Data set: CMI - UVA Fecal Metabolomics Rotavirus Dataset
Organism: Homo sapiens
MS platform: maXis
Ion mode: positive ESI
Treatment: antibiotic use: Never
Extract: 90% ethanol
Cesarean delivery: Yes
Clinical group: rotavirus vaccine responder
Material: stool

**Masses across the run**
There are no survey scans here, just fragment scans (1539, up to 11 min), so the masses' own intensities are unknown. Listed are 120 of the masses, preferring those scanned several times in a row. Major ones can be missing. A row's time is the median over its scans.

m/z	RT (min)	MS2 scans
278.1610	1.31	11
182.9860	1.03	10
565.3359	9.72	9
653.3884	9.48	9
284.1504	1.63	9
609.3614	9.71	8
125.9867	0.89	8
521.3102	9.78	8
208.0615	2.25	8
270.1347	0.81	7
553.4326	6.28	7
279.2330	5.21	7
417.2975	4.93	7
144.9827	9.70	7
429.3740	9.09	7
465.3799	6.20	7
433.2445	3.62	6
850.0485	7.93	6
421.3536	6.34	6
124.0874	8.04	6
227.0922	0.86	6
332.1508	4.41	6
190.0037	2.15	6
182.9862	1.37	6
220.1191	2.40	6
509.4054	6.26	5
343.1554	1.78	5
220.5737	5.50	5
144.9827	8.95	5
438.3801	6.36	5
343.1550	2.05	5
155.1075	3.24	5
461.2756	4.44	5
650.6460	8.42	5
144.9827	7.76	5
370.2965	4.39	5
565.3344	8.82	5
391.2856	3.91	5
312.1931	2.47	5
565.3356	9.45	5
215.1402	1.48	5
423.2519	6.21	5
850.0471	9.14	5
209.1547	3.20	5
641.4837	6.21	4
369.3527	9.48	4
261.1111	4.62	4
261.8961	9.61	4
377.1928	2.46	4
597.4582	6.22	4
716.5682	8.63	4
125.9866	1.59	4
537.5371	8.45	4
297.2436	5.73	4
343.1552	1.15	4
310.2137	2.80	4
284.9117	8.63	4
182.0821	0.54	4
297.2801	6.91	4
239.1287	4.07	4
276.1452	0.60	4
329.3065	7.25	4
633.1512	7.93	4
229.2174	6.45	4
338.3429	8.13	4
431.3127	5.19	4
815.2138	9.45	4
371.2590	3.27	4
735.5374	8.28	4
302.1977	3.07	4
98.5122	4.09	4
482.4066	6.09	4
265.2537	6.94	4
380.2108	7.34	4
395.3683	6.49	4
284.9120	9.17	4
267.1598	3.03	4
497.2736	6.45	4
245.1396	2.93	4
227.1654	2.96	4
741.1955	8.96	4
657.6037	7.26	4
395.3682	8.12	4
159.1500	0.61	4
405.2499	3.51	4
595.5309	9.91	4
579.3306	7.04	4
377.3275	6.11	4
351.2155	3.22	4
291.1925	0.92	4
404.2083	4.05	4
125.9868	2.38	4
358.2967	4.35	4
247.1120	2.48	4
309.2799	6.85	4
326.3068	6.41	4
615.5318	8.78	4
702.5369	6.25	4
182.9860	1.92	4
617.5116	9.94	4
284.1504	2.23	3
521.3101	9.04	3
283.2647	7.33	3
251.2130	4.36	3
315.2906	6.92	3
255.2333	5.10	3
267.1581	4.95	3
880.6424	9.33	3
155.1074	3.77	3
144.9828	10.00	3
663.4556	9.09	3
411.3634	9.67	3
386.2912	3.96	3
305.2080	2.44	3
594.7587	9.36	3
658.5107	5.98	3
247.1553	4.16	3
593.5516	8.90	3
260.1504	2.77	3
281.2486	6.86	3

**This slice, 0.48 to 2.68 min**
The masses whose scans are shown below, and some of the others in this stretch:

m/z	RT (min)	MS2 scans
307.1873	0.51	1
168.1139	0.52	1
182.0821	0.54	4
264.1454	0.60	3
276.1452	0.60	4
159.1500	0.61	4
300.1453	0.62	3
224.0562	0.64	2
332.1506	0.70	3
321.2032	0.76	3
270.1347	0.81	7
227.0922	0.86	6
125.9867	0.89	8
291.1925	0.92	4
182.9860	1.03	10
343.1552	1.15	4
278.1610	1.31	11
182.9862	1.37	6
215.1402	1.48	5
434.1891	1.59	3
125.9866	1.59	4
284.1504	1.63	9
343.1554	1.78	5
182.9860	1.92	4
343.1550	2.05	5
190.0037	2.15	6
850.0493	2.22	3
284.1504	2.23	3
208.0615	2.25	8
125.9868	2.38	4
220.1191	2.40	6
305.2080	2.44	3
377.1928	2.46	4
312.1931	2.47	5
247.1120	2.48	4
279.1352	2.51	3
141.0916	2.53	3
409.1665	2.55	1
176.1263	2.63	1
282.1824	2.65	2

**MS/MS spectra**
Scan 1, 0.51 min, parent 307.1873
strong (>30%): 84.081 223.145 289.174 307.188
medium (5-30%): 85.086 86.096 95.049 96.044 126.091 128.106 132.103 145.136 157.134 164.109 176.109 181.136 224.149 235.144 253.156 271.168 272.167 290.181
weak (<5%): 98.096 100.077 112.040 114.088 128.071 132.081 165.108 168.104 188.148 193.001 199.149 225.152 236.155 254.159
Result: Tentative composition C13H27N2O6+. A better scan would help confirm this.
Peak assignments: 84.081: C5H10N+ | 86.096: C5H12N+ | 95.049: C6H7O+ | 98.096: C6H12N+ | 100.077: C5H10NO+ | 126.091: C7H12NO+ | 128.071: C6H10NO2+ | 128.106: C7H14NO+ | 132.103: C6H14NO2+ | 157.134: C8H17N2O+ | 223.145: C12H19N2O2+ | 235.144: C13H19N2O2+ | 253.156: C13H21N2O3+ (loss of 3 H2O) | 307.188: precursor

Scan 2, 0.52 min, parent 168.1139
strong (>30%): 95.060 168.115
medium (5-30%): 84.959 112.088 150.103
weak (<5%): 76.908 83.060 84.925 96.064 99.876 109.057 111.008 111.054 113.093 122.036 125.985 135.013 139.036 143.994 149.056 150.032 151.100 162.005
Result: Tentative composition C8H14N3O+. The call may need more than this one scan.
Peak assignments: 95.060: C5H7N2+ (loss of C3H7NO) | 112.088: C5H10N3+ (loss of C3H4O) | 150.103: C8H12N3+ (loss of H2O) | 168.115: precursor
Possible structures for C8H13N3O [M+H]+ (probability): N-[2-(1H-imidazol-5-yl)ethyl]propanamide, CCC(=O)NCCc1cnc[nH]1 (in silico): 0.11 | not listed: 0.89

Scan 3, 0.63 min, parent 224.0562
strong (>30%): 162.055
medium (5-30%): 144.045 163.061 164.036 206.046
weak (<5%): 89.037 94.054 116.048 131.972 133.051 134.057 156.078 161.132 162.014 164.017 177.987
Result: Tentative composition C10H10NO5+. A better scan would help confirm this.
Peak assignments: 144.045: C9H6NO+ (loss of CH4O4) | 162.055: C9H8NO2+ (loss of CH2O3) | 206.046: C10H8NO4+ (loss of H2O)

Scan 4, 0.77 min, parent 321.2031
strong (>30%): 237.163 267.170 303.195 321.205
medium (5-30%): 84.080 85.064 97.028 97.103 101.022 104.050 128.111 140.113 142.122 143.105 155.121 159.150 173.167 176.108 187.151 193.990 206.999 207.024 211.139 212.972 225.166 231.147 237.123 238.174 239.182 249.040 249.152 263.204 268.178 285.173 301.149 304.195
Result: Ion formula C14H29N2O6+; adduct and structure open. A better scan would help confirm this.

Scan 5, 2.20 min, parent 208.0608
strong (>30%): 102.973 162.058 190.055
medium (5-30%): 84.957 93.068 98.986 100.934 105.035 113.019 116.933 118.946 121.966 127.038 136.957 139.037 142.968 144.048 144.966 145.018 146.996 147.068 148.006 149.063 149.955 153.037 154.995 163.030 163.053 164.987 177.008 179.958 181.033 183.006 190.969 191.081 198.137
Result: Tentative composition C10H10NO4+. A better scan would help confirm this. Some main peaks are unassigned, so the spectrum may be mixed.

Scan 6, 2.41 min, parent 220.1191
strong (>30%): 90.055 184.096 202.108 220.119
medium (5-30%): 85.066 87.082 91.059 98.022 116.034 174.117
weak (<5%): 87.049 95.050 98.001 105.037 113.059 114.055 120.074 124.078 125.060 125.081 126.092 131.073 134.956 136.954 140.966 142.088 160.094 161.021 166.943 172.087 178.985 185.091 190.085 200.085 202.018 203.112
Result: Likely pantothenic acid, CC(C)(CO)C(O)C(=O)NCCC(=O)O (C9H17NO5, [M+H]+). Class: Organooxygen compounds. A better scan would help confirm this.
Peak assignments: 90.055: C3H8NO2+ | 116.034: C4H6NO3+ from *C(=O)NCCC(=O)O | 202.108: C9H16NO4+ (loss of H2O) | 220.119: precursor
Possible structures for C9H17NO5 [M+H]+ (probability): pantothenic acid, CC(C)(CO)C(O)C(=O)NCCC(=O)O: 0.86 | not listed: 0.14

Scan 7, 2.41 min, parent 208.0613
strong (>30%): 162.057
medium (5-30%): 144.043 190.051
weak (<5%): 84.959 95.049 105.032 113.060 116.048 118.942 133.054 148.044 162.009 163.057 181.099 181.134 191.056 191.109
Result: Tentative composition C10H10NO4+. A better scan would help confirm this.

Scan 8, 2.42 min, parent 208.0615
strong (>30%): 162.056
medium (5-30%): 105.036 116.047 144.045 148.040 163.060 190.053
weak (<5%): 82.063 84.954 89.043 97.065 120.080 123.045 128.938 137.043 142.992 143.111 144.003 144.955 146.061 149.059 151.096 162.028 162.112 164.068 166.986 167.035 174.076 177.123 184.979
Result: Tentative composition C10H10NO4+. A better scan would help confirm this.
Peak assignments: 144.045: C9H6NO+ (loss of CH2O2 + H2O) | 146.061: C9H8NO+ (loss of CH2O3) | 148.040: C8H6NO2+ (loss of C2H4O2) | 162.056: C9H8NO2+ (loss of CH2O2)

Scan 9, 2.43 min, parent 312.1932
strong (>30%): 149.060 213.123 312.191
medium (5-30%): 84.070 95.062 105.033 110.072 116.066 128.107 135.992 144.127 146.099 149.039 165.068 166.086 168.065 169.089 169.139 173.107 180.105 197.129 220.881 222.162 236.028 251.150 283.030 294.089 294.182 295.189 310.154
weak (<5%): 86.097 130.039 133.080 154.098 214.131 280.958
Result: Tentatively Val-pro-pro, CC(C)C(N)C(=O)N1CCCC1C(=O)N1CCCC1C(=O)O or a related isomer (C15H25N3O4, [M+H]+). A better scan would help confirm this.
Peak assignments: 86.097: C5H12N+ | 105.033: C7H5O+ | 110.072: C5H8N3+ | 128.107: C7H14NO+ | 149.060: C9H9O2+ | 154.098: C7H12N3O+ | 166.086: C9H12NO2+ | 197.129: C10H17N2O2+ | 213.123: C10H17N2O3+ (loss of C5H9NO) | 294.182: C15H24N3O3+ (loss of H2O) | 312.191: precursor

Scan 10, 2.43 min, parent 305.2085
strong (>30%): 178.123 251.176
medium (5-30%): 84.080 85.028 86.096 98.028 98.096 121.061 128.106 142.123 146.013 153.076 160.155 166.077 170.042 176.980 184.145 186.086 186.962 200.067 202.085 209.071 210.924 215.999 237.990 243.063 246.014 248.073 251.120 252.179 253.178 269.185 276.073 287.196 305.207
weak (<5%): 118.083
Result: Losses from the precursor: 3 H2O to 251.176. Formula candidates: C14H29N2O5+ 0.54. Top candidate: [M+H]+ of C14H28N2O5. Under C14H29N2O5+: assigned product ions: 287.196 C14H27N2O4+, 251.176 C14H23N2O2+, 178.123 C11H16NO+, 153.076 C5H13O5+, 142.123 C8H16NO+, 121.061 C3H9N2O3+, 98.096 C6H12N+, 86.096 C5H12N+, 85.028 C4H5O2+.

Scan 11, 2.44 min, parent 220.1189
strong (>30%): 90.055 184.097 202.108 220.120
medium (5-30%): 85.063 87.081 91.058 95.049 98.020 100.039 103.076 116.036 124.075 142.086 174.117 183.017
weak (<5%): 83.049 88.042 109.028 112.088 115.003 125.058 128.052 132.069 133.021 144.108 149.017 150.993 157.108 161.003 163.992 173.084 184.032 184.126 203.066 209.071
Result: Likely pantothenic acid, CC(C)(CO)C(O)C(=O)NCCC(=O)O (C9H17NO5, [M+H]+). Class: Organooxygen compounds. A better scan would help confirm this.
Peak assignments: 87.081: C5H11O+ | 90.055: C3H8NO2+ | 95.049: C6H7O+ | 100.039: C4H6NO2+ | 103.076: C5H11O2+ from *C(O)C(C)(C)CO | 142.086: C7H12NO2+ (loss of C2H6O3) | 184.097: C9H14NO3+ (loss of 2 H2O) | 202.108: C9H16NO4+ (loss of H2O) | 220.120: precursor
Possible structures for C9H17NO5 [M+H]+ (probability): pantothenic acid, CC(C)(CO)C(O)C(=O)NCCC(=O)O: 0.87 | not listed: 0.13

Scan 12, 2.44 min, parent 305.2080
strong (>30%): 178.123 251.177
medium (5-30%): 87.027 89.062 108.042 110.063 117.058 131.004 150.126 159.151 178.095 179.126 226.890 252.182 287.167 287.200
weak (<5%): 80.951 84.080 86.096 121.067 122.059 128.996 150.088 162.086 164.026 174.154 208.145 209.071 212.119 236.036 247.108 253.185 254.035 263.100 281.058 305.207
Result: Tentative composition C14H29N2O5+. The call may need more than this one scan.
Peak assignments: 84.080: C5H10N+ | 86.096: C5H12N+ | 178.123: C11H16NO+ | 251.177: C14H23N2O2+ (loss of 3 H2O) | 305.207: precursor

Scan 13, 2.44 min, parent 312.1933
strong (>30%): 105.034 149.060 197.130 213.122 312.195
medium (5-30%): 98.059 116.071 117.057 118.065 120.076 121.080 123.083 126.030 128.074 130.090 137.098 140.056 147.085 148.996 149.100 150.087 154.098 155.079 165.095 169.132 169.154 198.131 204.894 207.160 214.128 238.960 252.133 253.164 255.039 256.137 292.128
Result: Tentatively Val-pro-pro, CC(C)C(N)C(=O)N1CCCC1C(=O)N1CCCC1C(=O)O or a related isomer (C15H25N3O4, [M+H]+).
Peak assignments: 105.034: C7H5O+ | 116.071: C5H10NO2+ | 117.057: C8H7N+• | 118.065: C8H8N+ | 120.076: C3H10N3O2+ | 126.030: C4H4N3O2+ | 149.060: C9H9O2+ | 150.087: C4H12N3O3+ | 154.098: C7H12N3O+ | 197.130: C10H17N2O2+ | 207.160: C10H23O4+ | 312.195: precursor

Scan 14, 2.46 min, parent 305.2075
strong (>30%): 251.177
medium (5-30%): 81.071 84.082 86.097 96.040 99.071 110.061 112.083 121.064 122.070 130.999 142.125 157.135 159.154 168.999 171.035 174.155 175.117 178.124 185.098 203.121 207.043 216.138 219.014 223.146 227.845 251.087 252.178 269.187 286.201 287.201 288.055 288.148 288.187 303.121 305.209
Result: Formula candidates: C14H29N2O5+ 0.52. Top candidate: [M+H]+ of C14H28N2O5. Under C14H29N2O5+: assigned product ions: 269.187 C14H25N2O3+, 251.177 C14H23N2O2+, 223.146 C12H19N2O2+, 178.124 C11H16NO+, 121.064 C8H9O+, 110.061 C6H8NO+, 86.097 C5H12N+, 84.082 C5H10N+, 81.071 C6H9+.

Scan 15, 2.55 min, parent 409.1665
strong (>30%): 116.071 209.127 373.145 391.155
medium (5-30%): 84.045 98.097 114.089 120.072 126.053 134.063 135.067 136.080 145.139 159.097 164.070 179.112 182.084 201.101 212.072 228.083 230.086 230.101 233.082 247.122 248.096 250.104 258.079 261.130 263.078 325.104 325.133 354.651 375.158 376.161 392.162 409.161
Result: Losses from the precursor: H2O to 391.155, 2 H2O to 373.145. By mass alone: 116.071 C5H10NO2+, 98.097 C6H12N+, 84.045 C4H6NO+.

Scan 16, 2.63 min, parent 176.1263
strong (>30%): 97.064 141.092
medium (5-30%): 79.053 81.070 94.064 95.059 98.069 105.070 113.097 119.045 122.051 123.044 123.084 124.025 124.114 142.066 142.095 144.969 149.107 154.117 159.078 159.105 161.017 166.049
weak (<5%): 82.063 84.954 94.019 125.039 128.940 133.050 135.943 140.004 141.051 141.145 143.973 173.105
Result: No annotation.

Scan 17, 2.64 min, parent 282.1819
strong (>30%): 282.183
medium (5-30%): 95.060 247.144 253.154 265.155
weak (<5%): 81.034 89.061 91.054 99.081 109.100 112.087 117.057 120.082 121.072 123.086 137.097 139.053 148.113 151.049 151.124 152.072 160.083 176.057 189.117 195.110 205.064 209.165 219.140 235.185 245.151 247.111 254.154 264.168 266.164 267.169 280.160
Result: Tentative composition C14H24N3O3+.
Peak assignments: 81.034: C5H5O+ | 91.054: C7H7+ | 95.060: C5H7N2+ | 99.081: C6H11O+ | 112.087: C5H10N3+ | 137.097: C9H13O+ | 148.113: C10H14N+ | 151.124: C9H15N2+ | 209.165: C12H21N2O+ (loss of C2H3NO2) | 247.144: C14H19N2O2+ (loss of H2O + NH3) | 265.155: C14H21N2O3+ (loss of NH3) | 266.164: C14H22N2O3+• | 282.183: precursor

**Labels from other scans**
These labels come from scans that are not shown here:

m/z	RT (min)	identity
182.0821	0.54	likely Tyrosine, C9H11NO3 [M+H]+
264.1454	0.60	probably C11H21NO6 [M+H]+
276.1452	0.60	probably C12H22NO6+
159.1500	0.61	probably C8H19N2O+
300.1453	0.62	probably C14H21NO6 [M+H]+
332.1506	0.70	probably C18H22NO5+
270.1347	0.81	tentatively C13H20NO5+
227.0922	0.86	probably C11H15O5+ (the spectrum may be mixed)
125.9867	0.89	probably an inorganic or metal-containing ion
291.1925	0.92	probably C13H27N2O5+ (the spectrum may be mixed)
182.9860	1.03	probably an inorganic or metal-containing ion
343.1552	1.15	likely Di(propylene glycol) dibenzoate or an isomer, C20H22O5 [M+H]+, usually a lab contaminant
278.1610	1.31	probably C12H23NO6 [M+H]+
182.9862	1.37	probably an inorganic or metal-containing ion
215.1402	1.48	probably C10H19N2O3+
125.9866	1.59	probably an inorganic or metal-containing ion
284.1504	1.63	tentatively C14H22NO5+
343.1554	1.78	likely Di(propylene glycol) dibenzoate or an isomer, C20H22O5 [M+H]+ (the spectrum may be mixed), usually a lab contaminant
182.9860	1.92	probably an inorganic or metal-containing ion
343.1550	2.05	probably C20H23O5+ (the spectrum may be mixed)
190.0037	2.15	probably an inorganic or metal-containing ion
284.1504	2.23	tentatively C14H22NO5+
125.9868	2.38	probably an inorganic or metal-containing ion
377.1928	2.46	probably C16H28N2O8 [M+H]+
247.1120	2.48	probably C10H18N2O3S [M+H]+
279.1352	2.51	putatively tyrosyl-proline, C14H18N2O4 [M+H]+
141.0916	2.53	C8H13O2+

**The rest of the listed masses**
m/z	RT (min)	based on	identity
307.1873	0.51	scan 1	tentatively C13H27N2O6+
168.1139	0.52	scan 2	tentatively C8H14N3O+
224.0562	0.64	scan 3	tentatively C10H10NO5+
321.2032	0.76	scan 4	probably C14H29N2O6+
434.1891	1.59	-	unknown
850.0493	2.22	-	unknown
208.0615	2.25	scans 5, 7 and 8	tentatively C10H10NO4+ (the spectrum may be mixed)
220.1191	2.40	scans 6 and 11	likely pantothenic acid, C9H17NO5 [M+H]+
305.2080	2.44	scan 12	tentatively C14H29N2O5+
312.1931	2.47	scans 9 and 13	tentatively Val-pro-pro or an isomer, C15H25N3O4 [M+H]+
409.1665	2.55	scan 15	unknown
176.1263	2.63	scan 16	unknown
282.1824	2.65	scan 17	tentatively C14H24N3O3+